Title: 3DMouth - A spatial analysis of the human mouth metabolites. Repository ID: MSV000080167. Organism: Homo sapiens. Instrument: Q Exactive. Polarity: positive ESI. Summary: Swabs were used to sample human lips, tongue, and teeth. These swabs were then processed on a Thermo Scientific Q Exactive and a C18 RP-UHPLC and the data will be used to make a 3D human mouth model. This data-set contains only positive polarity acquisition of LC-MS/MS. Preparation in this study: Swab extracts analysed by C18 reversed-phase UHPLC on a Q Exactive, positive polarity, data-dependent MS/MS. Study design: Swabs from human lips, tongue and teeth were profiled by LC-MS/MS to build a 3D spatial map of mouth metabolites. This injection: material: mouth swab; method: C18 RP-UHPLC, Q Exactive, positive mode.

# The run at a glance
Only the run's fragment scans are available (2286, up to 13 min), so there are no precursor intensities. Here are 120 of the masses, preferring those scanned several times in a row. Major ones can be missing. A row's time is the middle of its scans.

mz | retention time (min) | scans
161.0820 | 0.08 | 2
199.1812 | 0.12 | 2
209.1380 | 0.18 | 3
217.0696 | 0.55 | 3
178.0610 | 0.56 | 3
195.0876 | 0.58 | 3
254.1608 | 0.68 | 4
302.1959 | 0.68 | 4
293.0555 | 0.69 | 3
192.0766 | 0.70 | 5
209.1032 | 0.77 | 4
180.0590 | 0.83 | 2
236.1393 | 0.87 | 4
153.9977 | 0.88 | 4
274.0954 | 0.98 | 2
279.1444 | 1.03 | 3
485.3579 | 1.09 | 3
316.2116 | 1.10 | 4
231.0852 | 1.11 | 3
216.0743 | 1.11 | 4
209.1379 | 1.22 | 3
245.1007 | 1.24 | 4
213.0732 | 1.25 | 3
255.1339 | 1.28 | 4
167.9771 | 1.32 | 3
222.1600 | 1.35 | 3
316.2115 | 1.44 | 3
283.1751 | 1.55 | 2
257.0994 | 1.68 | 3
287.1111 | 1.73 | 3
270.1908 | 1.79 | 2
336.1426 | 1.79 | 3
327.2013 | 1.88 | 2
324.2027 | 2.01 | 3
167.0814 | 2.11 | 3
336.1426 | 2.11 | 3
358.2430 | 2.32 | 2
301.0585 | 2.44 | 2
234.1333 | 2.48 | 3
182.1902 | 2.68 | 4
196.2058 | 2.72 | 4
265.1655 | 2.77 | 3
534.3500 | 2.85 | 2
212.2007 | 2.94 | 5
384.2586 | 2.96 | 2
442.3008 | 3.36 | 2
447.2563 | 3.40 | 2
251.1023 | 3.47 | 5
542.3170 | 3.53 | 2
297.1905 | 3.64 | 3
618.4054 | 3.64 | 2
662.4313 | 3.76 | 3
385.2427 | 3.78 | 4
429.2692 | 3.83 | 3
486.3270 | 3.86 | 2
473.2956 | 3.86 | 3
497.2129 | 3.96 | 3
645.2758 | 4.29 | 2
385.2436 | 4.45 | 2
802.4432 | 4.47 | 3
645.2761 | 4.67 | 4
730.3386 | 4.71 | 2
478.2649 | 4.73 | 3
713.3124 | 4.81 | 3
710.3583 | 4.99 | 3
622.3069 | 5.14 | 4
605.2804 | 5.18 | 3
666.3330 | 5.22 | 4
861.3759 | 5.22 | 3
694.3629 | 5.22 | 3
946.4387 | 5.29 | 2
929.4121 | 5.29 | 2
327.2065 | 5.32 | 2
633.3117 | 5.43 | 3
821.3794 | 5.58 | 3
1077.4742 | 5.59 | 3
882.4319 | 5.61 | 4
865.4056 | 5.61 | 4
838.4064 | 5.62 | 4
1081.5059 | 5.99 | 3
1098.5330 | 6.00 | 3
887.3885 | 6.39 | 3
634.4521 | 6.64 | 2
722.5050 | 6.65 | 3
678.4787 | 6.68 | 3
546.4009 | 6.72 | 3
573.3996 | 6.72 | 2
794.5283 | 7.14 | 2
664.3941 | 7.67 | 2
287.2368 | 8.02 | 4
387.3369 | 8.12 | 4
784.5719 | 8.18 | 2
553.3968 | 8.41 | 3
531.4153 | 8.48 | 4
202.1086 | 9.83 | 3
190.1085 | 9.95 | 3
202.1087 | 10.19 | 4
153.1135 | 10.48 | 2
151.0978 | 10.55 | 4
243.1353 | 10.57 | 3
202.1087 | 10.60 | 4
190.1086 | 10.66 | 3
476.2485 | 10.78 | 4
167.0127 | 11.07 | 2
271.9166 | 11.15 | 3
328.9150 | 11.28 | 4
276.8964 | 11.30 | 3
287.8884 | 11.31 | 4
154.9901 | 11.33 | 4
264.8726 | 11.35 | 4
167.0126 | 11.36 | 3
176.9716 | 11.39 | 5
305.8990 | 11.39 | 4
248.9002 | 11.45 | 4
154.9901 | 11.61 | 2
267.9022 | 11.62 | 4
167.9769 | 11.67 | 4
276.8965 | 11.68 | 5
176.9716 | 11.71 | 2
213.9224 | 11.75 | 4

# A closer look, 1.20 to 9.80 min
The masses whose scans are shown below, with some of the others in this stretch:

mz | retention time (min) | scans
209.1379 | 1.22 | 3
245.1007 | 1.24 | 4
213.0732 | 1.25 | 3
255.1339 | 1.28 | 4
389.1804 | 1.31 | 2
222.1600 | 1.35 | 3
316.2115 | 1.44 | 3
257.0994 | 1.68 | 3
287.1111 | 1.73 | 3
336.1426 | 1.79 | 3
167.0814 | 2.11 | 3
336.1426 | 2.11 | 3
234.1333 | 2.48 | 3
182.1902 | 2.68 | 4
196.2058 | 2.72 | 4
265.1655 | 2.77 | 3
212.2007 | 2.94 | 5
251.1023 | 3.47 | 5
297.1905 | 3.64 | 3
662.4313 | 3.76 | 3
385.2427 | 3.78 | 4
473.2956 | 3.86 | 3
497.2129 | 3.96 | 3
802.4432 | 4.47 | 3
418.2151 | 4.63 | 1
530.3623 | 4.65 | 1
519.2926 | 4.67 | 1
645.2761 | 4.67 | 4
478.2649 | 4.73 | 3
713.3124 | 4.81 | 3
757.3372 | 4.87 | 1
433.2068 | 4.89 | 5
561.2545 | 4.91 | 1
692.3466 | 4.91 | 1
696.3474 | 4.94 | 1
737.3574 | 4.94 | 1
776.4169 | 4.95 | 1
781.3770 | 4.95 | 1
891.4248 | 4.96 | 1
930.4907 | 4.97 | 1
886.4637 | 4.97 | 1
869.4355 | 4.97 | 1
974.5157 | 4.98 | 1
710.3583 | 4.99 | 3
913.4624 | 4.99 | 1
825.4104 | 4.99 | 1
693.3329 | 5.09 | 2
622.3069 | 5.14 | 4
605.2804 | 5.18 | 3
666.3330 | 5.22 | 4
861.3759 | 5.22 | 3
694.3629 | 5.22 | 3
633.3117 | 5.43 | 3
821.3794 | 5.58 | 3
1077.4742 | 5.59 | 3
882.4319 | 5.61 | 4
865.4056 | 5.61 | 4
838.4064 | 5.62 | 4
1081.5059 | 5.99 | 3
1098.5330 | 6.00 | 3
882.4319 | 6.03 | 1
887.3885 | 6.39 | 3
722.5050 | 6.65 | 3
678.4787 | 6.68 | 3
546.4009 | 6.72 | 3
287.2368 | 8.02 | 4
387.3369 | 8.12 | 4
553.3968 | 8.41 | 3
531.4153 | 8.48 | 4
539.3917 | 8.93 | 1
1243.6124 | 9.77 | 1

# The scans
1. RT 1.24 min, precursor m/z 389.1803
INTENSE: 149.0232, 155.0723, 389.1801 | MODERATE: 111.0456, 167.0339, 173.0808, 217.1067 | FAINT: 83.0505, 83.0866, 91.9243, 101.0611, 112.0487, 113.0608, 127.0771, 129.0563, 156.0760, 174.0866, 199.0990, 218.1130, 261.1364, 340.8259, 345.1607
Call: Ion formula C18H29O9+; adduct and structure open. This ion alone may not settle the call. Estimated probability 0.92.

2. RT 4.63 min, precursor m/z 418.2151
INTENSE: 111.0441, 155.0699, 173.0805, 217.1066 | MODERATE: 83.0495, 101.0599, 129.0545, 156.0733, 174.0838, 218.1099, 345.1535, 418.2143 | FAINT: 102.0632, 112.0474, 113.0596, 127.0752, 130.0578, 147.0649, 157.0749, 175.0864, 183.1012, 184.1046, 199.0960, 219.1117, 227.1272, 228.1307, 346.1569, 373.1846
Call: Tentative composition C20H33O9+. What was isolated is the M+1 isotope of that ion. Estimated probability 0.88.

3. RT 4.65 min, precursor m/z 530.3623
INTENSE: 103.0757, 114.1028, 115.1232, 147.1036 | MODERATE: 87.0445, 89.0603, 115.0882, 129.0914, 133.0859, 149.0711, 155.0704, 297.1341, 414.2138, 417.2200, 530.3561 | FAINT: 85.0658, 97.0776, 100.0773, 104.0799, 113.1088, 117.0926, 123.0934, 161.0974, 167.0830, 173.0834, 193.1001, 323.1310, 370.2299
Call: Small ions: 115.1232 C6H15N2+, 114.1028 C5H12N3+, 103.0757 C5H11O2+, 89.0603 C4H9O2+, 87.0445 C4H7O2+. Often a marker: 89.0603 (polyethylene glycol unit); isomers are possible. No confident formula. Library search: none.

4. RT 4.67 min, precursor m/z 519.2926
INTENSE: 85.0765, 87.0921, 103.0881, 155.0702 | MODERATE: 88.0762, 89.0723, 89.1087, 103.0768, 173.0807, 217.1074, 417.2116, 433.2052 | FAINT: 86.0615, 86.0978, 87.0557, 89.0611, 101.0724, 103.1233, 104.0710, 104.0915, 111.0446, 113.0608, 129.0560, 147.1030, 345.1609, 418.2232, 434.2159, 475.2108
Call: Tentative composition C24H43N2O10+. This ion alone may not settle the call. Estimated probability 0.69.

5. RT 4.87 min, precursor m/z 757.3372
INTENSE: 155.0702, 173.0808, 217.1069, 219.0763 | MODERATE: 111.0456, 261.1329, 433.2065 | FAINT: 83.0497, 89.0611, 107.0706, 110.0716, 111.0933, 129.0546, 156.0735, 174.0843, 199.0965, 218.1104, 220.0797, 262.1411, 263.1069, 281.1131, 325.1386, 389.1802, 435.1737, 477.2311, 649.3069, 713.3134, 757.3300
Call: Fragment formulas: 173.0808 C8H13O4+, 129.0546 C6H9O3+, 111.0456 C3H8FO3+, 110.0716 C5H8N3+, 107.0706 C4H11O3+, 83.0497 C5H7O+. Level 4: C38H42F2N10O5 | [M+H]+.

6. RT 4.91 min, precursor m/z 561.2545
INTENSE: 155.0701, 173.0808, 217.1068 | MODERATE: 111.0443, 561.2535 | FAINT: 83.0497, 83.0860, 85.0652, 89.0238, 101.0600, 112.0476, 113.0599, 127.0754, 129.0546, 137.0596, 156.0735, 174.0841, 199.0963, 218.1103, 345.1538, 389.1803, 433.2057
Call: Tentative composition C26H41O13+. This ion alone may not settle the call. Estimated probability 0.71.

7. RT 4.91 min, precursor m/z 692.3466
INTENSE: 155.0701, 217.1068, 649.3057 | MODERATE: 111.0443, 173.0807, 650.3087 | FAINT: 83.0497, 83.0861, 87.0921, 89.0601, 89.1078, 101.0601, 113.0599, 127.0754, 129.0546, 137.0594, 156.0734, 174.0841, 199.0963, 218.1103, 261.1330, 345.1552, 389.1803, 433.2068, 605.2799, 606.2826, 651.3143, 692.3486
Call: Tentative composition C32H54NO15+. This ion alone may not settle the call. Estimated probability 0.68.

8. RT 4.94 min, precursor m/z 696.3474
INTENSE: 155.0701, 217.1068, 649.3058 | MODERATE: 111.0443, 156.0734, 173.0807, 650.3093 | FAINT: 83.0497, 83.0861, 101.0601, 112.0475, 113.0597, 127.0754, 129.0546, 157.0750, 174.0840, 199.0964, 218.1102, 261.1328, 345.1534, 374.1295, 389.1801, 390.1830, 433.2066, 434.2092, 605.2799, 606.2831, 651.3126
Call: Tentative composition C32H55O16+. What was isolated is the M+1 isotope of that ion. Estimated probability 0.67.

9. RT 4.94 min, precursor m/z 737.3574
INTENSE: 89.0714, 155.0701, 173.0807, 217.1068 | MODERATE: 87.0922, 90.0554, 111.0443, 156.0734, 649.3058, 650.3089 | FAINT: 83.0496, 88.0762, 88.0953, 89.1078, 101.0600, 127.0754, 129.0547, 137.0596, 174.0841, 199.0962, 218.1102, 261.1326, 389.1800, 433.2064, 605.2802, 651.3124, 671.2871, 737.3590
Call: Tentative composition C34H57O17+. This ion alone may not settle the call. Estimated probability 0.57.

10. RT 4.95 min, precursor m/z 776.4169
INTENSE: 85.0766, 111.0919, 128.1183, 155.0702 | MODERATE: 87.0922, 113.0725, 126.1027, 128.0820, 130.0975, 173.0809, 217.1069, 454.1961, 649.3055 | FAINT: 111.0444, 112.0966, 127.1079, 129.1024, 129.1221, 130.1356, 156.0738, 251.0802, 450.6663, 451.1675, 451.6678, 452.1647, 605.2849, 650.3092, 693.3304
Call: Small ions: 130.0975 C5H12N3O+, 128.1183 C6H14N3+, 128.0820 C5H10N3O+, 111.0919 C6H11N2+, 85.0766 C4H9N2+. No confident formula. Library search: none.

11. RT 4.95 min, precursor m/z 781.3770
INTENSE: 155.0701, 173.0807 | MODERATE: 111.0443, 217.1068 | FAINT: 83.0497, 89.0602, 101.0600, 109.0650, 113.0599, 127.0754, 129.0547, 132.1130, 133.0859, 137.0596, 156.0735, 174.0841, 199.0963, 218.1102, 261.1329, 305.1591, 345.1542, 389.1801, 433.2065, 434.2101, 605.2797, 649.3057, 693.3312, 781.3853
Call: Small ions: 89.0602 C4H9O2+, 83.0497 C5H7O+. No confident formula. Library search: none.

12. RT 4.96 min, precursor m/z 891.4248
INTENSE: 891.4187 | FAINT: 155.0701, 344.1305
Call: Tentative composition C40H68NaO20+. This ion alone may not settle the call. Estimated probability 0.76.

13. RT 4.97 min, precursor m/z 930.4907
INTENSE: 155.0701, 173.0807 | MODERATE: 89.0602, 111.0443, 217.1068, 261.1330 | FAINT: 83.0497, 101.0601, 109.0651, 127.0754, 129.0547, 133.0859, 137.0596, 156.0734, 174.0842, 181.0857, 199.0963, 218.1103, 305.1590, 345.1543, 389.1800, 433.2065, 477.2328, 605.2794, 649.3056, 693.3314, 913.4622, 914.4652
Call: Assigned product ions: 217.1068 C10H17O5+, 173.0807 C8H13O4+, 111.0443 C6H7O2+. Tentative composition C42H76NO21+. Estimated probability 0.58.

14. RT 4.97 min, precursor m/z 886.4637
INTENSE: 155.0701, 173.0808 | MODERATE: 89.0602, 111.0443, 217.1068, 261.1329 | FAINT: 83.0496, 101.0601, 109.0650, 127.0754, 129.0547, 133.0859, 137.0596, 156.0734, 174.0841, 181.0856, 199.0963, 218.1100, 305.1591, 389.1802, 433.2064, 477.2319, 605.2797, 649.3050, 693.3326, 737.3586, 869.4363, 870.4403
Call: Peaks explained: 433.2064 C20H33O10+, 261.1329 C12H21O6+, 217.1068 C10H17O5+, 173.0808 C8H13O4+, 111.0443 C6H7O2+, 89.0602 C4H9O2+. Tentative composition C40H72NO20+. Estimated probability 0.84.

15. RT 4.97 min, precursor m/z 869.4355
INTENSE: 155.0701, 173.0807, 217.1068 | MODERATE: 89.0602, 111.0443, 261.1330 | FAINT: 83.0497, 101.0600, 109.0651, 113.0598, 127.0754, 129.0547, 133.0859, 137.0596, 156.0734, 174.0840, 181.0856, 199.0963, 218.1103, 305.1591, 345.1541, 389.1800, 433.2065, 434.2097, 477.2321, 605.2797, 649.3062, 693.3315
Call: Tentative composition C40H69O20+. This ion alone may not settle the call. Estimated probability 0.79.

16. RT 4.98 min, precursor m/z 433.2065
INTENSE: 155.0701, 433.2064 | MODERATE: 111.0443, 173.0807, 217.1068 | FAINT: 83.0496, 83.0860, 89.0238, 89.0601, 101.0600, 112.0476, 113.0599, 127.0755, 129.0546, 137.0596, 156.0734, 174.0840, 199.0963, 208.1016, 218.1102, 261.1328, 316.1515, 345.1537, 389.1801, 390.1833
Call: Tentatively 1,4,7,14,17,20-hexaoxacyclohexacosane-8,13,21,26-tetrone, O=C1CCCCC(=O)OCCOCCOC(=O)CCCCC(=O)OCCOCCO1 (C20H32O10, [M+H]+). Estimated probability 0.67. Class: Carboxylic acids and derivatives.
Ranked candidates for C20H32O10 [M+H]+: 1,4,7,14,17,20-hexaoxacyclohexacosane-8,13,21,26-tetrone, O=C1CCCCC(=O)OCCOCCOC(=O)CCCCC(=O)OCCOCCO1 (0.67); not listed (0.33)

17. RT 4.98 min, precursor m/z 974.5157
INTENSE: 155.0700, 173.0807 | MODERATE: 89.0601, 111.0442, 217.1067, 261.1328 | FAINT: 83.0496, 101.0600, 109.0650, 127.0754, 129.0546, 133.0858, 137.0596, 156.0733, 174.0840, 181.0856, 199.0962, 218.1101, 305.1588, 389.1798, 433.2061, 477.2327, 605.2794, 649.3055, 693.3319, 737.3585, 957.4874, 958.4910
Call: Fragment formulas: 433.2061 C20H33O10+, 261.1328 C12H21O6+, 217.1067 C10H17O5+, 173.0807 C8H13O4+, 111.0442 C6H7O2+, 89.0601 C4H9O2+. Tentative composition C44H80NO22+. Estimated probability 0.85.

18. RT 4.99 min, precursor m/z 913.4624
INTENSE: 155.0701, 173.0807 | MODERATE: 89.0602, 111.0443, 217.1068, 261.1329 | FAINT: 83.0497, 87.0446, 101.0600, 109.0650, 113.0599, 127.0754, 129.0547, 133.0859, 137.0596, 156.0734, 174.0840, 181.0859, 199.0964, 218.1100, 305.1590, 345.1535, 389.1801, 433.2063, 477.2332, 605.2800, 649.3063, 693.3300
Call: Small ions: 89.0602 C4H9O2+, 83.0497 C5H7O+. Often a marker: 89.0602 (polyethylene glycol unit); isomers are possible. No confident formula. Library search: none.

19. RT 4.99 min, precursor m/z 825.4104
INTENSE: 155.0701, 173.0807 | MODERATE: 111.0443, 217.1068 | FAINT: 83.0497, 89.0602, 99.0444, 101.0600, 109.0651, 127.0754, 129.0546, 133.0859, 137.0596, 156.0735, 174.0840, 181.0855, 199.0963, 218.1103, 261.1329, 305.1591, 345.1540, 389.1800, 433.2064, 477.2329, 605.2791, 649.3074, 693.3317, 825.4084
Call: Small ions: 89.0602 C4H9O2+, 83.0497 C5H7O+. No confident formula. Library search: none.

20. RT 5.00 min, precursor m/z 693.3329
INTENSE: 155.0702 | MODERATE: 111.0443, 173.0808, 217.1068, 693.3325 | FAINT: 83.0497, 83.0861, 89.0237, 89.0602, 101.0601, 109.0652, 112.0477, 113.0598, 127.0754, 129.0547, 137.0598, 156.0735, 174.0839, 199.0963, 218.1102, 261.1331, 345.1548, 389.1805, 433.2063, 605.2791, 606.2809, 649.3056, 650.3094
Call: Assigned ions: 261.1331 C12H21O6+, 217.1068 C10H17O5+, 173.0808 C8H13O4+, 111.0443 C6H7O2+. Ion C32H53O16+, likely [M+H]+ of C32H52O16; structure open. Estimated probability 0.77.

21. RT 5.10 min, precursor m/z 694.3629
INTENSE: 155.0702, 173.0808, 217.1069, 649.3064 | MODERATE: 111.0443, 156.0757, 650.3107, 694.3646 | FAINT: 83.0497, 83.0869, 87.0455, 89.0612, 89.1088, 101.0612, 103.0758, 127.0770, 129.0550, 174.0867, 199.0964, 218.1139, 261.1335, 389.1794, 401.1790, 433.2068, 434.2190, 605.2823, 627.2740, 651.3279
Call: Assigned ions: 649.3064 C36H38FN8O3+, 111.0443 C6H7O2+, 103.0758 C5H11O2+, 83.0497 C5H7O+. C38H45FN9O3+ fits the precursor's mass; [M+H]+ of C38H44FN9O3. Structure not assigned.

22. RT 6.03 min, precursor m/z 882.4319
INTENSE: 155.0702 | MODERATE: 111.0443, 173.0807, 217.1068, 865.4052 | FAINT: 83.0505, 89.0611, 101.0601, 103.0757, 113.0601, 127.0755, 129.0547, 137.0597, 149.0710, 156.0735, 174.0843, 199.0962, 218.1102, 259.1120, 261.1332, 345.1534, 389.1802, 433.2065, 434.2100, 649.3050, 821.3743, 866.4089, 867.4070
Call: Assigned product ions: 865.4052 C40H65O20+, 217.1068 C10H17O5+, 173.0807 C8H13O4+, 111.0443 C6H7O2+. Ion C40H68NO20+, likely [M+NH4]+ of C40H64O20; structure open. Estimated probability 0.92.

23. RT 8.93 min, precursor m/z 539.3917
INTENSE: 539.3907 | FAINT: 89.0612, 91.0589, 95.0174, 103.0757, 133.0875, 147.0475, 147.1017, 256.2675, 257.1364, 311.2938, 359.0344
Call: Ion C29H56NaO7+, likely [M+Na]+ of C29H56O7; structure open. Estimated probability 0.91. Class: Fatty Acyls. This ion alone may not settle the call.

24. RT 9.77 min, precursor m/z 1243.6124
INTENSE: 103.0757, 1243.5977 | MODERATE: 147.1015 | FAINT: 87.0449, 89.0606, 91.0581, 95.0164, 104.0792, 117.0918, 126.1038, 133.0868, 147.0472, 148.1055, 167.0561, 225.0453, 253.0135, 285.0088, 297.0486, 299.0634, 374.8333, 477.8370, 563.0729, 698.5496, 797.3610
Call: Small ions: 103.0757 C5H11O2+, 89.0606 C4H9O2+. No confident formula. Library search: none.

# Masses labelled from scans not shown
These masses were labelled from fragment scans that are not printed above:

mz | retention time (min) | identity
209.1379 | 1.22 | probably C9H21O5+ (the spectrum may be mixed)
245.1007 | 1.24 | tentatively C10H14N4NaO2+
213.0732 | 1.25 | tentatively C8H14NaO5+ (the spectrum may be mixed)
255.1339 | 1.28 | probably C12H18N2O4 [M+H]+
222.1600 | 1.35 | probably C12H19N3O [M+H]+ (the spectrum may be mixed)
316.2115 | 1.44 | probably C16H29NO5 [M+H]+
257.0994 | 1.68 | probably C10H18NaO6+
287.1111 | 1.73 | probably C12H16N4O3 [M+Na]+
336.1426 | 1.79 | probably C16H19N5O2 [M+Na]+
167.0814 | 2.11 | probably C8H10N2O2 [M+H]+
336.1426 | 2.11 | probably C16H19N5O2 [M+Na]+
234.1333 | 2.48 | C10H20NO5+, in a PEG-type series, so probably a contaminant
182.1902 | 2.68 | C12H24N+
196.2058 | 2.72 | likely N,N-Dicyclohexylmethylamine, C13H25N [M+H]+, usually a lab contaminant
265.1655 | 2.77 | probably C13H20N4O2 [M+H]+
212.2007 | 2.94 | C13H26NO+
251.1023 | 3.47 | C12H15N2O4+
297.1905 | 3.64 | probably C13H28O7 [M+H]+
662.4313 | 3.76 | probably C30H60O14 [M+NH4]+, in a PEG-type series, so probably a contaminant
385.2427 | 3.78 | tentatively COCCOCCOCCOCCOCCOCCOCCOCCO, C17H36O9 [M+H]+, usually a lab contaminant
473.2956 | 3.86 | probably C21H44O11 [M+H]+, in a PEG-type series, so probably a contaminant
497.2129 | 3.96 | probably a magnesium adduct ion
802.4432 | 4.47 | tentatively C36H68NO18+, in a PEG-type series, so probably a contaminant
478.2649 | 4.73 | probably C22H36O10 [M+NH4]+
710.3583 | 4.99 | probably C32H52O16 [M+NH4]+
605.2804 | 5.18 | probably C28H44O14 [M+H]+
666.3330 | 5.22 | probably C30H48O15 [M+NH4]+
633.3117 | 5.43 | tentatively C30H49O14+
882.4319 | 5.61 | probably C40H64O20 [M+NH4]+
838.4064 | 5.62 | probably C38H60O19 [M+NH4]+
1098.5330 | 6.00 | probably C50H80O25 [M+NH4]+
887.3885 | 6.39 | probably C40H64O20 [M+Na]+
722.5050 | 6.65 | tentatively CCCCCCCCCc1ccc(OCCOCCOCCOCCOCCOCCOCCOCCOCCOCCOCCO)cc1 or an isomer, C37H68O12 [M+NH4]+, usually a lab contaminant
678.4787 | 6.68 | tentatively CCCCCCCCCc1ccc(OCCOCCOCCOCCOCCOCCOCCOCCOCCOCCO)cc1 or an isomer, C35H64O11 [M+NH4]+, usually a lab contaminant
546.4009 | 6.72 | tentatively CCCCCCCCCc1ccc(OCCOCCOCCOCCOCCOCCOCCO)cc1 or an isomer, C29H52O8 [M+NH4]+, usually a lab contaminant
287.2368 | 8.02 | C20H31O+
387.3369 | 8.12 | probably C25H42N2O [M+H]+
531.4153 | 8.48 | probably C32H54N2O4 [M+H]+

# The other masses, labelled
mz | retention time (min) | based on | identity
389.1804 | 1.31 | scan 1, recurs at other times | probably C18H29O9+ (perhaps background, or a peak's tail)
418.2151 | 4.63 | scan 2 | perhaps an isotope peak of C20H33O9+
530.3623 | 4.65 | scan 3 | unlabelled
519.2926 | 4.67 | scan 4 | tentatively C24H43N2O10+
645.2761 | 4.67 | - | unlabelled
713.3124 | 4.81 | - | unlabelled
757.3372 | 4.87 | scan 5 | probably C38H42F2N10O5 [M+H]+
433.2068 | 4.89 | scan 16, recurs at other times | tentatively 1,4,7,14,17,20-hexaoxacyclohexacosane-8,13,21,26-tetrone, C20H32O10 [M+H]+, usually a lab contaminant (perhaps background, or a peak's tail)
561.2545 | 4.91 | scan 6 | tentatively C26H41O13+
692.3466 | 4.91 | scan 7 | tentatively C32H54NO15+
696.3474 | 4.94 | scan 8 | perhaps an isotope peak of C32H55O16+
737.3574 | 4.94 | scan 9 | tentatively C34H57O17+
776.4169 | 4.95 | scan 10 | unlabelled
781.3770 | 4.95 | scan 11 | unlabelled
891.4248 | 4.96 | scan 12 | tentatively C40H68NaO20+
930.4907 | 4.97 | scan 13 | tentatively C42H76NO21+, in a PEG-type series, so probably a contaminant
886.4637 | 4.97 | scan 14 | tentatively C40H72NO20+, in a PEG-type series, so probably a contaminant
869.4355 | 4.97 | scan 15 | tentatively C40H69O20+, in a PEG-type series, so probably a contaminant
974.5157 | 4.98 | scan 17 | tentatively C44H80NO22+, in a PEG-type series, so probably a contaminant
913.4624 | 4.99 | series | probably a PEG-type polymer or detergent, one of a series 44.026 Da apart in neutral mass
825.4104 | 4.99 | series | probably a PEG-type polymer or detergent, one of a series 44.026 Da apart in neutral mass
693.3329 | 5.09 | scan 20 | probably C32H52O16 [M+H]+
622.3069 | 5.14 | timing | probably [M+NH4]+ of the molecule that gives 605.2804 (C28H44O14)
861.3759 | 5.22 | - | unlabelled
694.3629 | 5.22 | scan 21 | probably C38H44FN9O3 [M+H]+
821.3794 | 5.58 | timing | probably [M+H]+ of the molecule that gives 838.4064 (C38H60O19)
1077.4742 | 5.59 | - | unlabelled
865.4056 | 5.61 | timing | probably [M+H]+ of the molecule that gives 882.4319 (C40H64O20)
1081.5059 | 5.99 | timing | probably [M+H]+ of the molecule that gives 1098.5330 (C50H80O25)
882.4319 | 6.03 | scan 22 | probably C40H64O20 [M+NH4]+
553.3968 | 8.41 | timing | probably [M+Na]+ of the molecule that gives 531.4153 (C32H54N2O4)
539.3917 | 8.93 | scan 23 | probably C29H56O7 [M+Na]+
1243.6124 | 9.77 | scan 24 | unlabelled

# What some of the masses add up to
- At 5.18 min, 2 masses probably come from one molecule, C28H44O14: 605.2804 [M+H]+ and 622.3069 [M+NH4]+.
- At 5.61 min, 2 masses probably come from one molecule, C40H64O20: 882.4319 [M+NH4]+ and 865.4056 [M+H]+.
- At 5.62 min, 2 masses probably come from one molecule, C38H60O19: 838.4064 [M+NH4]+ and 821.3794 [M+H]+.
- At 6.00 min, 2 masses probably come from one molecule, C50H80O25: 1098.5330 [M+NH4]+ and 1081.5059 [M+H]+.
- At 8.48 min, 2 masses probably come from one molecule, C32H54N2O4: 531.4153 [M+H]+ and 553.3968 [M+Na]+.